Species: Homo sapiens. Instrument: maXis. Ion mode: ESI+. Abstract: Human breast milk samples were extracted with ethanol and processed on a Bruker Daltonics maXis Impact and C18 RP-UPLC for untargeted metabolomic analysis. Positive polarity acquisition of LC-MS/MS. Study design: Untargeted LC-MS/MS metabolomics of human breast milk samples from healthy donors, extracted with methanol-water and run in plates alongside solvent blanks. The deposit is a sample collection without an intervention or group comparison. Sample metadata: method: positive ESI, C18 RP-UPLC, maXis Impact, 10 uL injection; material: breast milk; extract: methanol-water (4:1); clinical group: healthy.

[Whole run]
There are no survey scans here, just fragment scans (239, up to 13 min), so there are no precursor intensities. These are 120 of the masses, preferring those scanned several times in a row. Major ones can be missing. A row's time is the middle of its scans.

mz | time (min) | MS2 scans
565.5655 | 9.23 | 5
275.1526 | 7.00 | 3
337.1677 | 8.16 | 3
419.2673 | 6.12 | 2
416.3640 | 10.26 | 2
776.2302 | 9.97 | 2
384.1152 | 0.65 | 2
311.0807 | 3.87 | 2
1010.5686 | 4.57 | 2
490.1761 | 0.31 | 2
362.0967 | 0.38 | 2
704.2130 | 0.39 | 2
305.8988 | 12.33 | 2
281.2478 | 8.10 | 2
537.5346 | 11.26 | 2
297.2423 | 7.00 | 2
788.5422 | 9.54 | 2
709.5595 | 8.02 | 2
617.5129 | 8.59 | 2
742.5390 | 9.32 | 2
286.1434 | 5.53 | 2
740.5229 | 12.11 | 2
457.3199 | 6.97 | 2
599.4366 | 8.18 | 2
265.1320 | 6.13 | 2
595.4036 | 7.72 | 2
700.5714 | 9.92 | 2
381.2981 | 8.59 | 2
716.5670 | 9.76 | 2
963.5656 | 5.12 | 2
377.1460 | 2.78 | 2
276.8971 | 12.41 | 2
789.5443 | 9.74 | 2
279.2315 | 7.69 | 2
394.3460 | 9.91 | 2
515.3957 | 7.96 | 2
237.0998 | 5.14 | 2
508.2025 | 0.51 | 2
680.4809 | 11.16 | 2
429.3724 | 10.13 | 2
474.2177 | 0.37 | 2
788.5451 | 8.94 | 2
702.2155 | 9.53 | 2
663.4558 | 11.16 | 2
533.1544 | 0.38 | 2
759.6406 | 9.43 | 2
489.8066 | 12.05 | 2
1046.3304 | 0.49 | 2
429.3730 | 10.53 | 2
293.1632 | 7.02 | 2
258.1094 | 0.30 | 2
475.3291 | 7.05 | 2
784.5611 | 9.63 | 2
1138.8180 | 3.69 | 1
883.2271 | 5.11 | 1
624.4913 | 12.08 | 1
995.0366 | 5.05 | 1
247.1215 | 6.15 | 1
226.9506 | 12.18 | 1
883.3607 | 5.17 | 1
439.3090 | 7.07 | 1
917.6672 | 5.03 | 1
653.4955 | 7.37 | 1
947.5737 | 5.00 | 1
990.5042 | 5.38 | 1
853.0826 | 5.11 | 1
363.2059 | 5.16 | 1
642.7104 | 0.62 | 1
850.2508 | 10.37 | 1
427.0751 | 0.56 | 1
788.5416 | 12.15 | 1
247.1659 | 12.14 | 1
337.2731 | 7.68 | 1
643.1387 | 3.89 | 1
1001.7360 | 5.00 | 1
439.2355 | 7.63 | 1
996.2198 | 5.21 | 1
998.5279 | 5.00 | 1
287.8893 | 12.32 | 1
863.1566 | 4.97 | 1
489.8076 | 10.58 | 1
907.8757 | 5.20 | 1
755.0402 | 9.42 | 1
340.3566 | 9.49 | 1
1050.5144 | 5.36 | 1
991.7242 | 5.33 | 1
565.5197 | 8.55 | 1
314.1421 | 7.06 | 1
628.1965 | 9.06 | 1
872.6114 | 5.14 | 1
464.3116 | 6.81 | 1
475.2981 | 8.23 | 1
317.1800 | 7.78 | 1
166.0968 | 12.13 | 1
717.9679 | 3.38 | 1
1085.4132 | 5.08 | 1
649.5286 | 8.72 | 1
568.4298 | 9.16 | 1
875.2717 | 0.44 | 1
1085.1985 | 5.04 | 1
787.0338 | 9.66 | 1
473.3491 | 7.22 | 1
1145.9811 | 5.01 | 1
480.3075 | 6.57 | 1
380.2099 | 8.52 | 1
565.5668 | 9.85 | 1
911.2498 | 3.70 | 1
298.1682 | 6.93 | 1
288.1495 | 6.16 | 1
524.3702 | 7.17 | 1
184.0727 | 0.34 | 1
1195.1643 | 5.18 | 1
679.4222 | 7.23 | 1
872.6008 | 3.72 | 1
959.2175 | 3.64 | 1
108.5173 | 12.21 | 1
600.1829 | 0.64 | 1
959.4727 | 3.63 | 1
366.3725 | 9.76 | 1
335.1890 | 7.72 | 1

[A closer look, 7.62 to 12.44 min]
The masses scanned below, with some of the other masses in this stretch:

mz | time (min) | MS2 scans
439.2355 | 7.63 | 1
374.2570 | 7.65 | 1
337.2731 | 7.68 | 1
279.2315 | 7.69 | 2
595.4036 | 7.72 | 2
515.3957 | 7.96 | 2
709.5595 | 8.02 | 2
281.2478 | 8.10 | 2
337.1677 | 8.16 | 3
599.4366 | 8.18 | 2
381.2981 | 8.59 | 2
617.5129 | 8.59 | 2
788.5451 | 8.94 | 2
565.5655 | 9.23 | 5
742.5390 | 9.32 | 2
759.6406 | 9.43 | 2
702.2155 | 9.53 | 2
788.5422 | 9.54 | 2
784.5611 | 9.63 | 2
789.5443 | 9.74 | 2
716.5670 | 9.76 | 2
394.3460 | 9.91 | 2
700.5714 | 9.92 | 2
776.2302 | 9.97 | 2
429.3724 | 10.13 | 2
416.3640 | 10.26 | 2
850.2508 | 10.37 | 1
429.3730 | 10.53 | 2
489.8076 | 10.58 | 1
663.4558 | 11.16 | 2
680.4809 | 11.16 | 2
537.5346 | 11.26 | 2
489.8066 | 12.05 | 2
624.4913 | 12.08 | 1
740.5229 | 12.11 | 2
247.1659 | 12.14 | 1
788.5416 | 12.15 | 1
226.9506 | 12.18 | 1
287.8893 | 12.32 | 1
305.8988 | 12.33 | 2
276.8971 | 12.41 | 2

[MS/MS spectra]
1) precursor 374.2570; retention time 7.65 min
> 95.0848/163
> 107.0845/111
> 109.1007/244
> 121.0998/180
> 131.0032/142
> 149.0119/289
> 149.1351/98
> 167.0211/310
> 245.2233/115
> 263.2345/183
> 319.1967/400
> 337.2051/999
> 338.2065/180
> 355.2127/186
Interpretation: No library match. Formula: undetermined. Low-mass fragments fit 109.1007 C8H13+, 95.0848 C7H11+.

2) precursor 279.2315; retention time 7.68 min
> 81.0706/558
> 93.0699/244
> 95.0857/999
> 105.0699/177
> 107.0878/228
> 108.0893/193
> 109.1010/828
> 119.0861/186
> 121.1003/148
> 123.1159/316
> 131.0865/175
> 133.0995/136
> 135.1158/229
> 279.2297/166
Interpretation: Probably FA 18:3, C18H30O2, as [M+H]+.
Fragment ions:
  81.0706: C6H9+
  93.0699: C7H9+
  95.0857: C7H11+
  105.0699: C8H9+
  109.1010: C8H13+
  119.0861: C9H11+
  121.1003: C9H13+
  123.1159: C9H15+
  131.0865: C10H11+
  135.1158: C10H15+
  279.2297: precursor

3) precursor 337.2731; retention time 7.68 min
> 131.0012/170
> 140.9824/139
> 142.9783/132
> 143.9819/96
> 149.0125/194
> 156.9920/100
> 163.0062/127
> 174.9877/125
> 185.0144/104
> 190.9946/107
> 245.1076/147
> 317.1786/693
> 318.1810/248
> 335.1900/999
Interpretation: Tentative composition C21H37O3+. Some main peaks are unassigned, so the spectrum may be mixed.

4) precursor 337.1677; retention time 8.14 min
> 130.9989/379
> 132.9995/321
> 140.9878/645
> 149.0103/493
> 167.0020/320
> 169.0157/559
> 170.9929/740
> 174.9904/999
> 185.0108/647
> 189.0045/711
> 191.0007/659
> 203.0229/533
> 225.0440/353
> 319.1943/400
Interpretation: Reads as metal adduct ion. A better scan would help confirm this.

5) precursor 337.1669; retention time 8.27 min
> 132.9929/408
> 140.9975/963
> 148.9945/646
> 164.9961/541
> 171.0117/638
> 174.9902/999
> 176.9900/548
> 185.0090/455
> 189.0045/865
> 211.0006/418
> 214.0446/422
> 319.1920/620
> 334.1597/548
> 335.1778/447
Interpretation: Reads as metal adduct ion. A better scan would help confirm this.

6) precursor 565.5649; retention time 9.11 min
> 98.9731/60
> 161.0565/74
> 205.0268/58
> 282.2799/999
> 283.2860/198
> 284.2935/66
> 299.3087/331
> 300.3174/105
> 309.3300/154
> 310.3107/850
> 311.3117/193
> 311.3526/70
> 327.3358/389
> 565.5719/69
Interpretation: Likely N-[2-(hexadecanoylamino)ethyl]octadecanamide, CCCCCCCCCCCCCCCCCC(=O)NCCNC(=O)CCCCCCCCCCCCCCC or a close isomer (C36H72N2O2, [M+H]+).
Fragment ions:
  282.2799: C18H36NO+
  284.2935: C18H38NO+
  310.3107: C20H40NO+
  327.3358: C20H43N2O+
  565.5719: precursor

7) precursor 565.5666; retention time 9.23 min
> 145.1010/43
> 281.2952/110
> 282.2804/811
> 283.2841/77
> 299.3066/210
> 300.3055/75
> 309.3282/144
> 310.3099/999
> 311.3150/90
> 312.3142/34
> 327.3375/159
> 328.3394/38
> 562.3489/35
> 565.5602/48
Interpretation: Likely N-[2-(hexadecanoylamino)ethyl]octadecanamide, CCCCCCCCCCCCCCCCCC(=O)NCCNC(=O)CCCCCCCCCCCCCCC or a close isomer (C36H72N2O2, [M+H]+).
Fragment ions:
  145.1010: C11H13+
  281.2952: C18H37N2+
  282.2804: C18H36NO+
  299.3066: C18H39N2O+
  310.3099: C20H40NO+
  327.3375: C20H43N2O+
  565.5602: precursor

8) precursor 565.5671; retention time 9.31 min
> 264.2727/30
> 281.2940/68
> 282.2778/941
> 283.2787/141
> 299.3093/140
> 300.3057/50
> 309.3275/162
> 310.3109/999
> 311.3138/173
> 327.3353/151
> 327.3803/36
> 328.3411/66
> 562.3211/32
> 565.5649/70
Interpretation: Likely N-[2-(hexadecanoylamino)ethyl]octadecanamide, CCCCCCCCCCCCCCCCCC(=O)NCCNC(=O)CCCCCCCCCCCCCCC or a close isomer (C36H72N2O2, [M+H]+). Likely class: Fatty Acyls.
Fragment ions:
  281.2940: C18H37N2+
  282.2778: C18H36NO+
  309.3275: C20H41N2+
  310.3109: C20H40NO+
  327.3353: C20H43N2O+
  565.5649: precursor

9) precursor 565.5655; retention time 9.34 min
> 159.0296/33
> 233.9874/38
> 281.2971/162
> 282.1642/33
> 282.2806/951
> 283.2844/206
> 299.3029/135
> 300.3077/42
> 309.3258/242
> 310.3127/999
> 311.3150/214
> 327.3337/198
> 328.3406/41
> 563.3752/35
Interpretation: Composition C36H73N2O2+; not identified further. A better scan would help confirm this.

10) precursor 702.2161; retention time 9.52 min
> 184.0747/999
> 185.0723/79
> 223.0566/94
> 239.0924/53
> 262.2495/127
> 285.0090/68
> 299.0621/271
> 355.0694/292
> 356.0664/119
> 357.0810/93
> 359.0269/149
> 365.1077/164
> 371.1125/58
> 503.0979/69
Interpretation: Reads as siloxane background ion. A better scan would help confirm this.

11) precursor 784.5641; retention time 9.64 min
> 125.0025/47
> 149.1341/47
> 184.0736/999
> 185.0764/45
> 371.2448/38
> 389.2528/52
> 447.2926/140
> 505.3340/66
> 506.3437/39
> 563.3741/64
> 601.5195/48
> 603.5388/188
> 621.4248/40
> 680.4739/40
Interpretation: Likely arachidonoyl monothiophosphatidylcholine, CCCCCC=CCC=CCC=CCC=CCCCC(=O)SC(COCCCCCCCCCCCCCCCC)COP(=O)(O)OCC[N+](C)(C)C or a close isomer (C44H83NO6PS, [M]+). A better scan would help confirm this.
Fragment ions:
  184.0736: C5H15NO4P+
  389.2528: C24H37O2S+
  447.2926: C27H43O3S+

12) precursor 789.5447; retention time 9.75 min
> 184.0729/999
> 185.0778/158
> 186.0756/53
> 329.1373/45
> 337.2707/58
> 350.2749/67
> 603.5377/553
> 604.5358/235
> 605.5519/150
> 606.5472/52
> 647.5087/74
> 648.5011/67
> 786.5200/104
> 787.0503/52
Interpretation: Tentatively the lipid PS 36:2 (C42H78NO10P, [M+H]+). What was isolated is the M+1 isotope of that ion.

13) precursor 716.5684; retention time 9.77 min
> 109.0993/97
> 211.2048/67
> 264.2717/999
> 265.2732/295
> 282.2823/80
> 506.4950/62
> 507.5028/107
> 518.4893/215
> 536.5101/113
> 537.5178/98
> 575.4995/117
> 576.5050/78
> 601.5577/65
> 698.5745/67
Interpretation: Composition C40H78NO9+; not identified further. A better scan would help confirm this. Some main peaks are unassigned, so the spectrum may be mixed.

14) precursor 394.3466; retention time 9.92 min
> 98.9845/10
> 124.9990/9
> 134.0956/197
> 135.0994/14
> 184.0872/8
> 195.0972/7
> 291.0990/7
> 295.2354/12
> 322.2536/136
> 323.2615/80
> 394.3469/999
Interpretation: [M+H]+ of C28H43N; best candidate, uncertain: DODPA, CC(C)(C)CC(C)(C)c1ccc(Nc2ccc(C(C)(C)CC(C)(C)C)cc2)cc1. Likely class: Benzene and substituted derivatives.
Fragment ions:
  134.0956: C9H12N+
  322.2536: C23H32N+ loss of C5H12
  323.2615: C23H33N+•
  394.3469: precursor
Chance of each structure for C28H43N [M+H]+:
  DODPA, CC(C)(C)CC(C)(C)c1ccc(Nc2ccc(C(C)(C)CC(C)(C)C)cc2)cc1 (0.70)
  CCCCCC(C)(C)c1ccc(Nc2ccc(C(C)(C)CCCCC)cc2)cc1 (0.12)
  CCC(C)(C)C(C)(C)c1ccc(Nc2ccc(C(C)(C)C(C)(C)CC)cc2)cc1 (0.04)
  something else (0.14)

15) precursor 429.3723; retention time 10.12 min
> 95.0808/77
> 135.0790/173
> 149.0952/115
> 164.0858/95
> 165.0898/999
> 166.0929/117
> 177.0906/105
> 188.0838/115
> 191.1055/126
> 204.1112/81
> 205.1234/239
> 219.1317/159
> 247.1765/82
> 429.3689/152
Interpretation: Composition C29H49O2+; not identified further.

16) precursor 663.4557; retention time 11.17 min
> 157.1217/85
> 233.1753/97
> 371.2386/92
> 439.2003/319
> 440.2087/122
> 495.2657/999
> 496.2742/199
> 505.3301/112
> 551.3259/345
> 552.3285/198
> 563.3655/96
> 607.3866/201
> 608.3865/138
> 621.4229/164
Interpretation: Ion C42H64O4P+, likely [M+H]+ of C42H63O4P; structure open. Likely class: Organic phosphoric acids and derivatives.
Fragment ions:
  371.2386: C27H31O+
  440.2087: C26H33O4P+•
  495.2657: C30H40O4P+
  496.2742: C30H41O4P+•
  551.3259: C34H48O4P+
  563.3655: C36H52O3P+
Chance of each structure for C42H63O4P [M+H]+:
  Tris(2,4-di-tert-butylphenyl)phosphate, CC(C)(C)c1ccc(OP(=O)(Oc2ccc(C(C)(C)C)cc2C(C)(C)C)Oc2ccc(C(C)(C)C)cc2C(C)(C)C)c(C(C)(C)C)c1 (0.16)
  tris(2,3-ditert-butylphenyl) phosphate, CC(C)(C)c1cccc(OP(=O)(Oc2cccc(C(C)(C)C)c2C(C)(C)C)Oc2cccc(C(C)(C)C)c2C(C)(C)C)c1C(C)(C)C (0.04)
  something else (0.80)

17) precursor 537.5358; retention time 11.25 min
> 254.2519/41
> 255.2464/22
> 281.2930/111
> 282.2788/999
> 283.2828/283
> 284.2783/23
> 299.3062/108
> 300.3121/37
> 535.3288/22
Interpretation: [M+H]+ of C34H68N2O2; a weak lead is N-[2-(hexadecanoylamino)ethyl]hexadecanamide, CCCCCCCCCCCCCCCC(=O)NCCNC(=O)CCCCCCCCCCCCCCC or something close to it. A better scan would help confirm this.
Fragment ions:
  282.2788: C18H36NO+
  299.3062: C18H39N2O+

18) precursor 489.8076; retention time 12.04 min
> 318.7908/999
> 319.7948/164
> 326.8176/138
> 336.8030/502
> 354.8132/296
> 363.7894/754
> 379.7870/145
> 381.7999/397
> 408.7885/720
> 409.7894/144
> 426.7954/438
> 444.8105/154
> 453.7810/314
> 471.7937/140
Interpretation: Reads as inorganic or metal-containing ion.

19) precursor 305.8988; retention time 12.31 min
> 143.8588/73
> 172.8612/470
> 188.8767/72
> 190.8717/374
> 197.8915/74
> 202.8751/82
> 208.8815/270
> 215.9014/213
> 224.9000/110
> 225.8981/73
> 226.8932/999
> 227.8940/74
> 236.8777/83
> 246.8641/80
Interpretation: Reads as inorganic or metal-containing ion.

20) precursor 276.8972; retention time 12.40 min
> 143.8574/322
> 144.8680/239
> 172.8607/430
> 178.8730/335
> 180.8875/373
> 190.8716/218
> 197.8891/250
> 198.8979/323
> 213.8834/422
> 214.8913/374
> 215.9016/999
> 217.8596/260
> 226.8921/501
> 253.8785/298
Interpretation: Reads as inorganic or metal-containing ion.

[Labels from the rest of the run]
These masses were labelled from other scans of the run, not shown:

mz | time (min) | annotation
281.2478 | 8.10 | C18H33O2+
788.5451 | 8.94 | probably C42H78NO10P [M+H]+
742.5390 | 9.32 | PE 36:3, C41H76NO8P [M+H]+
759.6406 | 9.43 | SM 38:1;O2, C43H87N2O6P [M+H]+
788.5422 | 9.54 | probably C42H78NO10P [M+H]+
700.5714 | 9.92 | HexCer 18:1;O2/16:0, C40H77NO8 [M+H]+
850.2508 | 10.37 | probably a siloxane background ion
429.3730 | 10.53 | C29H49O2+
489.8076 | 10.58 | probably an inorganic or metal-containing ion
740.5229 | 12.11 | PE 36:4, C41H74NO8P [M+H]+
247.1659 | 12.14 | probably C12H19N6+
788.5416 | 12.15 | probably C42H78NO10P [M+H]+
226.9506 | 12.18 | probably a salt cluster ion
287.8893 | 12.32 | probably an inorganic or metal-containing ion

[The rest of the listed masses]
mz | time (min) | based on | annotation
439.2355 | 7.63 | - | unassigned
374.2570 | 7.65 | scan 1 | unassigned
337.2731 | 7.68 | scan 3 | tentatively C21H37O3+ (the spectrum may be mixed)
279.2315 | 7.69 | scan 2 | likely FA 18:3, C18H30O2 [M+H]+
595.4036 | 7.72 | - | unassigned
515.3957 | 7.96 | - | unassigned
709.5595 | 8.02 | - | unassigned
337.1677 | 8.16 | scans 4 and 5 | probably a metal adduct ion
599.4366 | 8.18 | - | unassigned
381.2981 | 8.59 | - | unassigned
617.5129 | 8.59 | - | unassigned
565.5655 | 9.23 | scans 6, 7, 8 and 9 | likely N-[2-(hexadecanoylamino)ethyl]octadecanamide or an isomer, C36H72N2O2 [M+H]+, usually a lab contaminant
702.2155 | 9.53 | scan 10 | probably a siloxane background ion
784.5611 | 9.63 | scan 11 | likely arachidonoyl monothiophosphatidylcholine or an isomer, C44H83NO6PS [M]+
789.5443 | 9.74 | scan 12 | perhaps an isotope peak of C42H79NO10P+
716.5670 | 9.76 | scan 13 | probably C40H78NO9+ (the spectrum may be mixed)
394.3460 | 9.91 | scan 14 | tentatively DODPA, C28H43N [M+H]+, usually a lab contaminant
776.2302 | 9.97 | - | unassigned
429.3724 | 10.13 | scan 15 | probably C29H49O2+
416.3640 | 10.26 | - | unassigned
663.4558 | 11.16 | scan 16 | probably C42H63O4P [M+H]+
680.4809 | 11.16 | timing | probably [M+NH4]+ of the molecule that gives 663.4558 (C42H63O4P)
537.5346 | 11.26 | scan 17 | tentatively N-[2-(hexadecanoylamino)ethyl]hexadecanamide or an isomer, C34H68N2O2 [M+H]+, usually a lab contaminant
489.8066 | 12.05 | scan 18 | probably an inorganic or metal-containing ion
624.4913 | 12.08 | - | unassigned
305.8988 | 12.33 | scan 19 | probably an inorganic or metal-containing ion
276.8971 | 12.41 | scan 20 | probably an inorganic or metal-containing ion

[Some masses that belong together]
- At 11.16 min, 2 masses probably come from one molecule, C42H63O4P: 663.4558 [M+H]+ and 680.4809 [M+NH4]+.